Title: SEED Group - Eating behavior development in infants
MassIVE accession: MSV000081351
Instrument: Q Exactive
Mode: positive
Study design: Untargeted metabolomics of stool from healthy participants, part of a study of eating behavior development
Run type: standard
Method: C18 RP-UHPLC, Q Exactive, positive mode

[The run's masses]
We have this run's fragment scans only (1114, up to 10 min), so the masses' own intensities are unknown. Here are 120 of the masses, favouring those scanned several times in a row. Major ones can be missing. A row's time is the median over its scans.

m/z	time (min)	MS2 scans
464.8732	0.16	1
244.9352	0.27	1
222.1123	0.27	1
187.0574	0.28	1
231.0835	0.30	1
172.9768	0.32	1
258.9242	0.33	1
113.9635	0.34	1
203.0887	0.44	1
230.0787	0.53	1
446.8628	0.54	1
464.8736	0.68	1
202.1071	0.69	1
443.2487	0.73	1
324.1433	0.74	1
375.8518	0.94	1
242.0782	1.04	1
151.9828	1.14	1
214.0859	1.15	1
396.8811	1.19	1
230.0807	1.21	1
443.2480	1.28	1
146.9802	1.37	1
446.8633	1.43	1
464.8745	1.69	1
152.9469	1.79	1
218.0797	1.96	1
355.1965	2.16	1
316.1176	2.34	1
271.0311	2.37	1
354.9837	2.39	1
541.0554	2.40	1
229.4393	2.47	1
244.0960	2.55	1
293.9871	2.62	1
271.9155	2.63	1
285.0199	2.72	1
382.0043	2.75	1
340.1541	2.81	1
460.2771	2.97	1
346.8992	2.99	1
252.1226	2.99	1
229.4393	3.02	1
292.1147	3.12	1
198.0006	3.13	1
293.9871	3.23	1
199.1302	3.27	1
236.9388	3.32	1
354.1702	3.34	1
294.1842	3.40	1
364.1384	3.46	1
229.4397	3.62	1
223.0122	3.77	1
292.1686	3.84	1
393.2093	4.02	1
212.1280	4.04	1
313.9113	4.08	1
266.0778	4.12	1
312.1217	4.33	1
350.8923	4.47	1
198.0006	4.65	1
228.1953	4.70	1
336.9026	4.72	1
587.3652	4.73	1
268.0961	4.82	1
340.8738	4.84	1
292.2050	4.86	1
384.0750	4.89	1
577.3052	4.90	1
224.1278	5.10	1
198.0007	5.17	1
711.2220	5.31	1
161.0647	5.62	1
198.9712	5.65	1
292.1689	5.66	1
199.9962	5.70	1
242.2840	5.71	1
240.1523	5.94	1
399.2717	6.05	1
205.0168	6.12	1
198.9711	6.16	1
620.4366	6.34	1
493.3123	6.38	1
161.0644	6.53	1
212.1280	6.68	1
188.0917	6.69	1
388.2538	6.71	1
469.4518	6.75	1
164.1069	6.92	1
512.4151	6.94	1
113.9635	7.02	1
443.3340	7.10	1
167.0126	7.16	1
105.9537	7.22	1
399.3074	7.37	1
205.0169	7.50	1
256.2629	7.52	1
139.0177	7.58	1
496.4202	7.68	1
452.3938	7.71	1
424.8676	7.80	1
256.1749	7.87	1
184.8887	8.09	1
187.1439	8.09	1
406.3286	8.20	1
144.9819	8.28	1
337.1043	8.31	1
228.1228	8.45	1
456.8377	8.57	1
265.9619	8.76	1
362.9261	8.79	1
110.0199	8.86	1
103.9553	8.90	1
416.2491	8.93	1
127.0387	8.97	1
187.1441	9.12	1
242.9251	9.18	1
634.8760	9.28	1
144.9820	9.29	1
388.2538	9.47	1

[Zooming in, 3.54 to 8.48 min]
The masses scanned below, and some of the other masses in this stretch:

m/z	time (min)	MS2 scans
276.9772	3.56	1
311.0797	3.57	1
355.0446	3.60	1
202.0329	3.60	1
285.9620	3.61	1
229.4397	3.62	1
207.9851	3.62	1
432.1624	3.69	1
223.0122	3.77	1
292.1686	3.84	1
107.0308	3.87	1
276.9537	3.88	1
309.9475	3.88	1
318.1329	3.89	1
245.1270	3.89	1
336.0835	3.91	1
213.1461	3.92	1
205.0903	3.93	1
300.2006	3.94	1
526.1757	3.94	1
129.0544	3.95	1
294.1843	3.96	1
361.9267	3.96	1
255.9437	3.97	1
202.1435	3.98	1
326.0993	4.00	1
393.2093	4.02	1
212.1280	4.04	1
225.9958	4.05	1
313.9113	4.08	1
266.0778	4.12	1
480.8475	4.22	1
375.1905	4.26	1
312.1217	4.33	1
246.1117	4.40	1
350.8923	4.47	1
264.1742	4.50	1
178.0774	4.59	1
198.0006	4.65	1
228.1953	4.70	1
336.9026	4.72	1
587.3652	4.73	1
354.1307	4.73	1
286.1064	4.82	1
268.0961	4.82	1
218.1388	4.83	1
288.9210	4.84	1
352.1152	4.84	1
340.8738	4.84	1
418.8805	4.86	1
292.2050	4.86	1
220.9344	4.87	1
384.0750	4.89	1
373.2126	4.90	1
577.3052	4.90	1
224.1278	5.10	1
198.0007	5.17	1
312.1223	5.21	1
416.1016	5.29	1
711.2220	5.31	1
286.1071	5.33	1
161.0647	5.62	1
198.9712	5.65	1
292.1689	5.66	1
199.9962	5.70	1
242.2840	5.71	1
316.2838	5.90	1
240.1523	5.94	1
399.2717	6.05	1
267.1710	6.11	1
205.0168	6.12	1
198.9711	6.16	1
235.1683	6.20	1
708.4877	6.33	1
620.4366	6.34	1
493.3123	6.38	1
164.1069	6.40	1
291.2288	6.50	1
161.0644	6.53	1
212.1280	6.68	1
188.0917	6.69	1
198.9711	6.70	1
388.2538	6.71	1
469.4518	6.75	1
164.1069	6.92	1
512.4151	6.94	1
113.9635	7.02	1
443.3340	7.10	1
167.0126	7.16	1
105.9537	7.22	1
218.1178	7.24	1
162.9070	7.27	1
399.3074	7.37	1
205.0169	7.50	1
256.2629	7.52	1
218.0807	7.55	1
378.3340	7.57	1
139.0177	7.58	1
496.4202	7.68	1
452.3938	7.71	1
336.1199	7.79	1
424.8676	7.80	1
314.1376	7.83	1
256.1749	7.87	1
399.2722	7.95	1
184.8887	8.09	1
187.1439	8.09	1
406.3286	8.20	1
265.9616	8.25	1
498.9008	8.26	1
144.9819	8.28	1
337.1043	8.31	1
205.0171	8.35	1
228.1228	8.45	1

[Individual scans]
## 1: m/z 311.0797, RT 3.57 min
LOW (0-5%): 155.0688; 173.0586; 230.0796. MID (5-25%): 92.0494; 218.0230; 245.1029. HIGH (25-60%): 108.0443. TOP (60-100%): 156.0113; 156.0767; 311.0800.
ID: Putatively Sulfadimethoxine (C12H14N4O4S, [M+H]+): COc1cc(NS(=O)(=O)c2ccc(N)cc2)nc(OC)n1 The spectrum does not separate it from Sulfadoxine (COc1ncnc(NS(=O)(=O)c2ccc(N)cc2)c1OC).
Annotated peaks:
- 92.0494: C6H6N+
- 108.0443: C6H6NO+
- 156.0113: C6H6NO2S+
- 156.0767: C6H10N3O2+
- 218.0230: C6H8N3O4S+ (C6H7N lost)
- 245.1029: C12H13N4O2+ (H2O2S lost)
- 311.0800: precursor

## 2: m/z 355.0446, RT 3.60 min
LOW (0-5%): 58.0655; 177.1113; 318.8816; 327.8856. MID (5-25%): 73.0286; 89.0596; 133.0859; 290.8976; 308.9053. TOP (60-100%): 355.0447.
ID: Elutes with scan 1, and the two masses fit one molecule, C12H14N4O4S, as [M+H]+ there and [M+2Na-H]+ here. Going by this scan only: By mass alone: 133.0859 C6H13O3+, 89.0596 C4H9O2+, 73.0286 C3H5O2+, 58.0655 C3H8N+. Often a marker: 133.0859 (polyethylene glycol unit), 89.0596 (polyethylene glycol unit); isomers are possible. Formula candidates: C10H17N2O8P2+ 0.30. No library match.

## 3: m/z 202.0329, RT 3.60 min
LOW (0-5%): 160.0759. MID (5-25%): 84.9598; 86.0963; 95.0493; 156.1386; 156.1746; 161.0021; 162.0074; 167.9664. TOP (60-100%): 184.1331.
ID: Likely inorganic or metal-containing ion. This scan alone may not settle the call. Estimated probability 0.78.

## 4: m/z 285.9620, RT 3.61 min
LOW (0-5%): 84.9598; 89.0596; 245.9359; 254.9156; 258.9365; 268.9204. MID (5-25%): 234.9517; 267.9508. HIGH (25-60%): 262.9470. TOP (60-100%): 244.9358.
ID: Likely inorganic or metal-containing ion. Estimated probability 0.80.

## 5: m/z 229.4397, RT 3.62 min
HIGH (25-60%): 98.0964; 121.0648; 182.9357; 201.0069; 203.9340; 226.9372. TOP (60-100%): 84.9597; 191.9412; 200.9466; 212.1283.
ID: Formula: undetermined. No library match.

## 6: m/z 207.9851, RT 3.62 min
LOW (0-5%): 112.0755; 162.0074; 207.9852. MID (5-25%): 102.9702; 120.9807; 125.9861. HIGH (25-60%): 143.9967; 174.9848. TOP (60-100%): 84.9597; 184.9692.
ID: Likely inorganic or metal-containing ion. Estimated probability 0.80.

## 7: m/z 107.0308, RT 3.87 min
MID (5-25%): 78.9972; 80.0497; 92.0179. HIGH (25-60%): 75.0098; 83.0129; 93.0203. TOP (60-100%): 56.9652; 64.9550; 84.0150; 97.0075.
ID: Formula: undetermined. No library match.

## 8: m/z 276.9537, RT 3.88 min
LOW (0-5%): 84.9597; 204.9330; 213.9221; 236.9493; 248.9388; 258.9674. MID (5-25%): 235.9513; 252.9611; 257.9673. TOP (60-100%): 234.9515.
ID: Likely inorganic or metal-containing ion. Estimated probability 0.80.

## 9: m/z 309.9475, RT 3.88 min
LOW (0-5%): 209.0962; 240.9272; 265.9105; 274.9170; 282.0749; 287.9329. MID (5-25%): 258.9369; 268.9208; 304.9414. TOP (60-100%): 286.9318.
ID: Likely inorganic or metal-containing ion. Estimated probability 0.80.

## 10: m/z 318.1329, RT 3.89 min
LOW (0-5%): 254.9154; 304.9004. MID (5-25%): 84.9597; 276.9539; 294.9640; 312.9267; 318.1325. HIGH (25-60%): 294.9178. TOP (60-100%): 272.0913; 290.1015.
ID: Tentative composition C17H20NO5+. Estimated probability 0.51.
Annotated peaks:
- 272.0913: C15H14NO4+ (C2H6O lost)
- 290.1015: C15H16NO5+ (C2H4 lost)
- 318.1325: precursor

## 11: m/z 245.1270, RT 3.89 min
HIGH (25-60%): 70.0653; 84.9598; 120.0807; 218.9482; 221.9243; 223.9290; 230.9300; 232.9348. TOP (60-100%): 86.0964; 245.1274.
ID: By mass alone: 120.0807 C8H10N+, 86.0964 C5H12N+, 70.0653 C4H8N+. Often a marker: 120.0807 (phenylalanine immonium), 86.0964 (leucine or isoleucine immonium), 70.0653 (proline immonium); isomers are possible. Formula: undetermined. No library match.

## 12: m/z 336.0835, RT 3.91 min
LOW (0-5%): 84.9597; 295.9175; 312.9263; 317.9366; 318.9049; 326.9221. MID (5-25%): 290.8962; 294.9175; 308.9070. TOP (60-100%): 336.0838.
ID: Composition C17H15NNaO5+; not identified further. Another ion of the same compound would help confirm this.

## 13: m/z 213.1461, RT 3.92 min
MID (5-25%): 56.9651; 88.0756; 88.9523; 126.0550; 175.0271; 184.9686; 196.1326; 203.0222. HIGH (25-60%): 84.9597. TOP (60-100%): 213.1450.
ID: Formula: undetermined. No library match.

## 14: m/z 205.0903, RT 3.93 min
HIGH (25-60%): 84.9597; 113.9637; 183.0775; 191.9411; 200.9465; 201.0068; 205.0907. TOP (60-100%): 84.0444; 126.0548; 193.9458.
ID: Tentative composition C8H14NO5+. The selected precursor is its M+1 isotope peak.

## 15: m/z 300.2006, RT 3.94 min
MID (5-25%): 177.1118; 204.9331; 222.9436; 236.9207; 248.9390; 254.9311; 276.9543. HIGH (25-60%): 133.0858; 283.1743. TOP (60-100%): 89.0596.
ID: Likely Hexaethylene glycol, OCCOCCOCCOCCOCCOCCO (C12H26O7, [M+NH4]+). Estimated probability 0.82.
Candidates for C12H26O7 [M+NH4]+, with the chance of each:
- Hexaethylene glycol, OCCOCCOCCOCCOCCOCCO 0.82
- something else 0.18
Annotated peaks:
- 89.0596: C4H9O2+
- 133.0858: C6H13O3+
- 283.1743: C12H27O7+ (NH3 lost)

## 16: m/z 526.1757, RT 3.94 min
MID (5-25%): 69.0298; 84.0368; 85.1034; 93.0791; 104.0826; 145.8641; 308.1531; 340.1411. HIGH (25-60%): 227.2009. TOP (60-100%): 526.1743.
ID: Formula: undetermined. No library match.

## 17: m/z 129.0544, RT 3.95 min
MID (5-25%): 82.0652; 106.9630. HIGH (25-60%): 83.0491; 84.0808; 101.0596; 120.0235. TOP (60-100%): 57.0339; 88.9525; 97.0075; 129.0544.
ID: Mass differences fit CO to 101.0596, CH2O2 to 83.0491. By mass alone: 101.0596 C5H9O2+, 83.0491 C5H7O+, 57.0339 C3H5O+. Formula: undetermined. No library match.

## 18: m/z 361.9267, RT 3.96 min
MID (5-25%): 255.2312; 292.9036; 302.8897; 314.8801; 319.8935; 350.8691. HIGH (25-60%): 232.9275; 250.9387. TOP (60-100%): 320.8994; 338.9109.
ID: Likely inorganic or metal-containing ion. Estimated probability 0.80.

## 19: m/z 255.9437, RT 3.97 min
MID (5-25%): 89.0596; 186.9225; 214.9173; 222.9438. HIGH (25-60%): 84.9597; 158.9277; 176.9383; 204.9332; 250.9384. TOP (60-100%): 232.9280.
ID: Likely inorganic or metal-containing ion. Estimated probability 0.80.

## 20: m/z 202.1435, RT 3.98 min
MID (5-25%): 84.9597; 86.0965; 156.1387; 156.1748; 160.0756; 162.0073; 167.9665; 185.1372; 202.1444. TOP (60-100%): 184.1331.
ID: Tentative composition C10H20NO3+. Estimated probability 0.88.
Annotated peaks:
- 86.0965: C5H12N+
- 156.1387: C9H18NO+ (CH2O2 lost)
- 184.1331: C10H18NO2+ (H2O lost)
- 202.1444: precursor

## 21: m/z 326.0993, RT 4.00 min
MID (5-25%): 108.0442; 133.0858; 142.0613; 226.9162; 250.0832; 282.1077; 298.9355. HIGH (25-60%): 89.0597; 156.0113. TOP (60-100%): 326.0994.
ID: By mass alone: 133.0858 C6H13O3+, 89.0597 C4H9O2+. Often a marker: 133.0858 (polyethylene glycol unit), 89.0597 (polyethylene glycol unit); isomers are possible. Formula: undetermined. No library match.

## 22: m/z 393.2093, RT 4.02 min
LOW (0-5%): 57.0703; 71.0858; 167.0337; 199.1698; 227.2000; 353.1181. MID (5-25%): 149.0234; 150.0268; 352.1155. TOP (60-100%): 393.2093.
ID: Composition C16H34NaO9+; not identified further. Another ion of the same compound would help confirm this.

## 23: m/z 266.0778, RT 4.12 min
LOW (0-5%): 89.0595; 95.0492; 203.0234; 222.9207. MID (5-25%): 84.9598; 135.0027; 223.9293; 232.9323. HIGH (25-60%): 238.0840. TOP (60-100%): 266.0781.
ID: Mass differences fit CO to 238.0840. By mass alone: 95.0492 C6H7O+, 89.0595 C4H9O2+. Formula: undetermined. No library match.

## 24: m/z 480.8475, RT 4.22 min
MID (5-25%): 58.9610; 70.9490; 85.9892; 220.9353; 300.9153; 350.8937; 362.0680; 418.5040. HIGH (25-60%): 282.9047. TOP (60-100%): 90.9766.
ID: Likely inorganic or metal-containing ion. Estimated probability 0.80.

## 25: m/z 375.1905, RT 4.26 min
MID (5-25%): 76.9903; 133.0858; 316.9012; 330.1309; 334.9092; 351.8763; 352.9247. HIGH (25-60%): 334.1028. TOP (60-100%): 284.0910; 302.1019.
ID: Tentative composition C20H27N2O5+. Much of the strong signal is not assigned to this ion.

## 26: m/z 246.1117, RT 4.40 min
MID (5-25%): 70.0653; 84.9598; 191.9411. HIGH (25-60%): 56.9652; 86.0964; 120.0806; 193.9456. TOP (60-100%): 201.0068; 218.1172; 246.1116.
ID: Tentative composition C14H16NO3+.

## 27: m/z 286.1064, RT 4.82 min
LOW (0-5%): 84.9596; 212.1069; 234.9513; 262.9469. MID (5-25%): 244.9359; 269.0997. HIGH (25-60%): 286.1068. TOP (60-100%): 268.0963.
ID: Likely Coumarin 343, O=C(O)c1cc2cc3c4c(c2oc1=O)CCCN4CCC3 (C16H15NO4, [M+H]+). Estimated probability 0.75.
Candidates for C16H15NO4 [M+H]+, with the chance of each:
- Coumarin 343, O=C(O)c1cc2cc3c4c(c2oc1=O)CCCN4CCC3 0.75
- something else 0.25
Annotated peaks:
- 268.0963: C16H14NO3+ (H2O lost)
- 286.1068: precursor

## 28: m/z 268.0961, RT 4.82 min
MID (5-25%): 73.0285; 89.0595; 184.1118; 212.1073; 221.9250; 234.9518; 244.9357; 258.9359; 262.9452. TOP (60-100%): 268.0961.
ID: Composition C16H14NO3+; not identified further.

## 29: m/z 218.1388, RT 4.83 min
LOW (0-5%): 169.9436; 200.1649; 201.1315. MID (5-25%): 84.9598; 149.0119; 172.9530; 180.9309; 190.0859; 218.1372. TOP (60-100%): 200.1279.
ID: Tentative composition C10H20NO4+. Estimated probability 0.86.
Annotated peaks:
- 200.1279: C10H18NO3+ (H2O lost)
- 218.1372: precursor

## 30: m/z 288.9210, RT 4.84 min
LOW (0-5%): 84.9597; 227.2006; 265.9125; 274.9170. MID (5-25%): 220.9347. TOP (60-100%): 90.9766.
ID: Likely inorganic or metal-containing ion. Estimated probability 0.80.

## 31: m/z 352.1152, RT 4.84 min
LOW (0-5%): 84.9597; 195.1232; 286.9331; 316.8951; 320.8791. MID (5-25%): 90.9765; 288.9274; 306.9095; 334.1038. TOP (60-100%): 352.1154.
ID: Tentative composition C15H18N3O7+. Possibly formed in the source.

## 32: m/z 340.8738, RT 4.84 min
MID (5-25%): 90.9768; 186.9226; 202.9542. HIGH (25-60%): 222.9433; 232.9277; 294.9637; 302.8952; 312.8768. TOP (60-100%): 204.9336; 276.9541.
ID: Likely inorganic or metal-containing ion. Estimated probability 0.80.

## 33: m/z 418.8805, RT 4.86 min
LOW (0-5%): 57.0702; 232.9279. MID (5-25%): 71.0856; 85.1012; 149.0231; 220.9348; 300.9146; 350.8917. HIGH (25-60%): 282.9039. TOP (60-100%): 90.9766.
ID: Likely inorganic or metal-containing ion. Estimated probability 0.80.

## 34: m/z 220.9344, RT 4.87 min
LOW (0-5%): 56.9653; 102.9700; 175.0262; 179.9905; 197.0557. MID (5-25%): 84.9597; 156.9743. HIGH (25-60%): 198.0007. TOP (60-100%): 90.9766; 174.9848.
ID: Likely inorganic or metal-containing ion. Estimated probability 0.80.

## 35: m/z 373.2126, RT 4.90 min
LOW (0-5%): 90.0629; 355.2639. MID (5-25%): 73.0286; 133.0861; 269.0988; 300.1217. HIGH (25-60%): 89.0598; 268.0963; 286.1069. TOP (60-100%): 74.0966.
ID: By mass alone: 133.0861 C6H13O3+, 89.0598 C4H9O2+, 74.0966 C4H12N+, 73.0286 C3H5O2+. Often a marker: 133.0861 (polyethylene glycol unit), 89.0598 (polyethylene glycol unit); isomers are possible. Formula: undetermined. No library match.

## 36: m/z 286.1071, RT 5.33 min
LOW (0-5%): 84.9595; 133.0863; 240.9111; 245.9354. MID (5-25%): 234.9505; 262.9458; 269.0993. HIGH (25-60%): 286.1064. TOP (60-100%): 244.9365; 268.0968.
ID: [M+H]+ of C16H15NO4; a weak lead is Coumarin 343, O=C(O)c1cc2cc3c4c(c2oc1=O)CCCN4CCC3 or something close to it. Estimated probability 0.50.
Candidates for C16H15NO4 [M+H]+, with the chance of each:
- Coumarin 343, O=C(O)c1cc2cc3c4c(c2oc1=O)CCCN4CCC3 0.35
- Cc1ccc2c(c1)-c1[nH]c(=O)c(C(=O)O)cc1C(C)CO2 0.09
- CC1CCc2ccccc2-c2[nH]c(=O)c(C(=O)O)c(O)c21 0.05
- something else 0.51
Annotated peaks:
- 268.0968: C16H14NO3+ (H2O lost)
- 286.1064: precursor

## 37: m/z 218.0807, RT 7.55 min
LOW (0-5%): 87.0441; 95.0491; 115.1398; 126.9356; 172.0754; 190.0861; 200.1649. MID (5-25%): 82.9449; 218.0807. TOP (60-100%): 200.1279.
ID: Tentative composition C12H12NO3+. This spectrum alone may not be enough to confirm it.

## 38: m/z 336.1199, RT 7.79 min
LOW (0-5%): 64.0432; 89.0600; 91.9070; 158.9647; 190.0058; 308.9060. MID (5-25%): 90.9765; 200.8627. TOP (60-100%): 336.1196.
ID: Composition C18H19NNaO4+; not identified further. Another ion of the same compound would help confirm this.

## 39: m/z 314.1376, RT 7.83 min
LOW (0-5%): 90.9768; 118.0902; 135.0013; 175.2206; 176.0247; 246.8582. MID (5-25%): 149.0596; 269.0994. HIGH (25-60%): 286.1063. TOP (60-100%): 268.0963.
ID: Likely Coumarin 314, CCOC(=O)c1cc2cc3c4c(c2oc1=O)CCCN4CCC3 or a close isomer (C18H19NO4, [M+H]+). Estimated probability 0.83.
Candidates for C18H19NO4 [M+H]+, with the chance of each:
- Coumarin 314, CCOC(=O)c1cc2cc3c4c(c2oc1=O)CCCN4CCC3 0.47
- something else 0.53
Annotated peaks:
- 149.0596: C9H9O2+
- 268.0963: C16H14NO3+ (C2H6O lost)
- 286.1063: C16H16NO4+ (C2H4 lost)

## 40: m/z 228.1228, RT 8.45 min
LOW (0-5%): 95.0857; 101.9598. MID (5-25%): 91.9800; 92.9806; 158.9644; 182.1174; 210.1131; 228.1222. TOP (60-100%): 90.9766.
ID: Tentative composition C11H18NO4+. Another ion of the same compound would help confirm this. Much of the strong signal is not assigned to this ion.

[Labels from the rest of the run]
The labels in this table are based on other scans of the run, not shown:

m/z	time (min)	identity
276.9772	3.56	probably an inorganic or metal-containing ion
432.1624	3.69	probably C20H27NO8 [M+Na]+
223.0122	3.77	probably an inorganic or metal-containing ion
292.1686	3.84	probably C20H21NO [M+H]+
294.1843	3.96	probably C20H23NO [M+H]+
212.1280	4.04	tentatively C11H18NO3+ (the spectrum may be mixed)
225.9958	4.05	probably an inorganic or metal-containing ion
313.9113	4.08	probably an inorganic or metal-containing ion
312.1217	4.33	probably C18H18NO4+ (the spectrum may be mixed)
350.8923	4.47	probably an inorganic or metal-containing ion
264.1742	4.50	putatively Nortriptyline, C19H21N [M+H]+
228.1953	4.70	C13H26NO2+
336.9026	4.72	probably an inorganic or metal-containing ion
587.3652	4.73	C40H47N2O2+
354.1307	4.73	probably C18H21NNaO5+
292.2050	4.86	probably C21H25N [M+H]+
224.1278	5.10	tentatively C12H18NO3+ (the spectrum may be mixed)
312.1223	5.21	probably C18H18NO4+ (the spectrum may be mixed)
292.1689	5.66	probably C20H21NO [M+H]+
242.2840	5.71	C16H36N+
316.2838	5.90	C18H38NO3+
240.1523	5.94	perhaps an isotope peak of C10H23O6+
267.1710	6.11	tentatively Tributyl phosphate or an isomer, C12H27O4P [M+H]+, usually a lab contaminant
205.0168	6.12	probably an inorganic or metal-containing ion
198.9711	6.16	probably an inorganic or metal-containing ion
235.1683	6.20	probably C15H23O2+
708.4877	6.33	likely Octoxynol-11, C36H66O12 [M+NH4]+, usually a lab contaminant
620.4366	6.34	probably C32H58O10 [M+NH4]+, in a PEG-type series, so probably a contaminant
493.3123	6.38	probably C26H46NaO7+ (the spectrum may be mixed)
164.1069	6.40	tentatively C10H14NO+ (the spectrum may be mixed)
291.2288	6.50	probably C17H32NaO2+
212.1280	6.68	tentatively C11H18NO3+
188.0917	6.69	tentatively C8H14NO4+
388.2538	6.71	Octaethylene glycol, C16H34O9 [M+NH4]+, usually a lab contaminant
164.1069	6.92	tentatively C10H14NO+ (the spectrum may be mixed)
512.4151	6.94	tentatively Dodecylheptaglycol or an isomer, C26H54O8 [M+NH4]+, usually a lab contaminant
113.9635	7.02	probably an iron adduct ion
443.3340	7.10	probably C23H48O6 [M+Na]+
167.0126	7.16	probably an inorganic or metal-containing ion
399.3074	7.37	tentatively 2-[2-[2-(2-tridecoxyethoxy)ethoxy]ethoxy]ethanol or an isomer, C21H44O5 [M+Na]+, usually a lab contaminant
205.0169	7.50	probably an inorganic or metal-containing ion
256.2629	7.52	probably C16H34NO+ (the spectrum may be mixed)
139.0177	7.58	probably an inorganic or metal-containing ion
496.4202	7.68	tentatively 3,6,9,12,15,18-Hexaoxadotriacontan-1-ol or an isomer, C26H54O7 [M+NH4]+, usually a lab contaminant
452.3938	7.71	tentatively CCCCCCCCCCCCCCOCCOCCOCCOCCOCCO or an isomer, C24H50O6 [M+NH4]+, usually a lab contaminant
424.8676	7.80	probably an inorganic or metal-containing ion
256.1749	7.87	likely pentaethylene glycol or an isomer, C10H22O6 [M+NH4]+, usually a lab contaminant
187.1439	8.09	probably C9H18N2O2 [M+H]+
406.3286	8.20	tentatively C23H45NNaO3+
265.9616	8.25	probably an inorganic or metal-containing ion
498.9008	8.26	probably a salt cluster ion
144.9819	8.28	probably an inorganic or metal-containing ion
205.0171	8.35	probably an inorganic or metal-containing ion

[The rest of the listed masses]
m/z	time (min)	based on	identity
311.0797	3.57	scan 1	putatively Sulfadimethoxine or an isomer, C12H14N4O4S [M+H]+, often an added standard
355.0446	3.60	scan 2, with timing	probably [M+2Na-H]+ of the molecule that gives 311.0797 (putatively Sulfadimethoxine or an isomer), often an added standard
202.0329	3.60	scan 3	probably an inorganic or metal-containing ion
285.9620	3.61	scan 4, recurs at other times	probably an inorganic or metal-containing ion (perhaps background, or a peak's tail)
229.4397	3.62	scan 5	no label
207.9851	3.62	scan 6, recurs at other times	probably an inorganic or metal-containing ion (perhaps background, or a peak's tail)
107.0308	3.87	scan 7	no label
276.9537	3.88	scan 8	probably an inorganic or metal-containing ion
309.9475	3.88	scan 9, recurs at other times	probably an inorganic or metal-containing ion (perhaps background, or a peak's tail)
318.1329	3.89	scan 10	tentatively C17H20NO5+
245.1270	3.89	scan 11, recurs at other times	no label (perhaps background, or a peak's tail)
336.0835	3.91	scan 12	probably C17H15NNaO5+
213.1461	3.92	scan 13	no label
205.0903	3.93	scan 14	perhaps an isotope peak of C8H14NO5+
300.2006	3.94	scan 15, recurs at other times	likely Hexaethylene glycol, C12H26O7 [M+NH4]+, usually a lab contaminant (perhaps background, or a peak's tail)
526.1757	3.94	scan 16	no label
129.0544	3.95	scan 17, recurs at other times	no label (perhaps background, or a peak's tail)
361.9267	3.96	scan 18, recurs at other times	probably an inorganic or metal-containing ion (perhaps background, or a peak's tail)
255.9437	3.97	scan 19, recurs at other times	probably an inorganic or metal-containing ion (perhaps background, or a peak's tail)
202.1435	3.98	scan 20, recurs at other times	tentatively C10H20NO3+ (perhaps background, or a peak's tail)
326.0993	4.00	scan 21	no label
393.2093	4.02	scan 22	probably C16H34NaO9+
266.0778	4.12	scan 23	no label
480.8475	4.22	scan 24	probably an inorganic or metal-containing ion
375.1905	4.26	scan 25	tentatively C20H27N2O5+ (the spectrum may be mixed)
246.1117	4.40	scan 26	tentatively C14H16NO3+
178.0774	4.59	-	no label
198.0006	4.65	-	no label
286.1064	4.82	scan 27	likely Coumarin 343, C16H15NO4 [M+H]+, usually a lab contaminant
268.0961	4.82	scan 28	probably C16H14NO3+
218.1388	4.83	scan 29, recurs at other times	tentatively C10H20NO4+ (perhaps background, or a peak's tail)
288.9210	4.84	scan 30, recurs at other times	probably an inorganic or metal-containing ion (perhaps background, or a peak's tail)
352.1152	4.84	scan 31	tentatively C15H18N3O7+
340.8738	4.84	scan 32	probably an inorganic or metal-containing ion
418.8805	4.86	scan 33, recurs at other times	probably an inorganic or metal-containing ion (perhaps background, or a peak's tail)
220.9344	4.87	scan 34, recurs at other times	probably an inorganic or metal-containing ion (perhaps background, or a peak's tail)
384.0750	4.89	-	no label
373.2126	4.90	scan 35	no label
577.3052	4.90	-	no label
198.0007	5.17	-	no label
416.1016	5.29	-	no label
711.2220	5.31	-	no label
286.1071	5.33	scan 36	tentatively Coumarin 343 or an isomer, C16H15NO4 [M+H]+, usually a lab contaminant
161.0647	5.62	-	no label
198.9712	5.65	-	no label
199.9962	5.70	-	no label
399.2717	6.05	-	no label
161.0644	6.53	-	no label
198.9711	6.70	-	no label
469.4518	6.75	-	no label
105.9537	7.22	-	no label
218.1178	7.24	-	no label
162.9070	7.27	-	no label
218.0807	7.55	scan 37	tentatively C12H12NO3+
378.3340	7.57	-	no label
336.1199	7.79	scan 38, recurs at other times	probably C18H19NNaO4+ (perhaps background, or a peak's tail)
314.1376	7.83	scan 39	likely Coumarin 314 or an isomer, C18H19NO4 [M+H]+, usually a lab contaminant
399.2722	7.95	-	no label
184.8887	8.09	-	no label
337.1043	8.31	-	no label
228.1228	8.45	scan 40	tentatively C11H18NO4+ (the spectrum may be mixed)

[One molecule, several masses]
- At 3.57 min, 2 masses probably come from one molecule, putatively Sulfadimethoxine or an isomer (C12H14N4O4S), often an added standard: 311.0797 [M+H]+ and 355.0446 [M+2Na-H]+.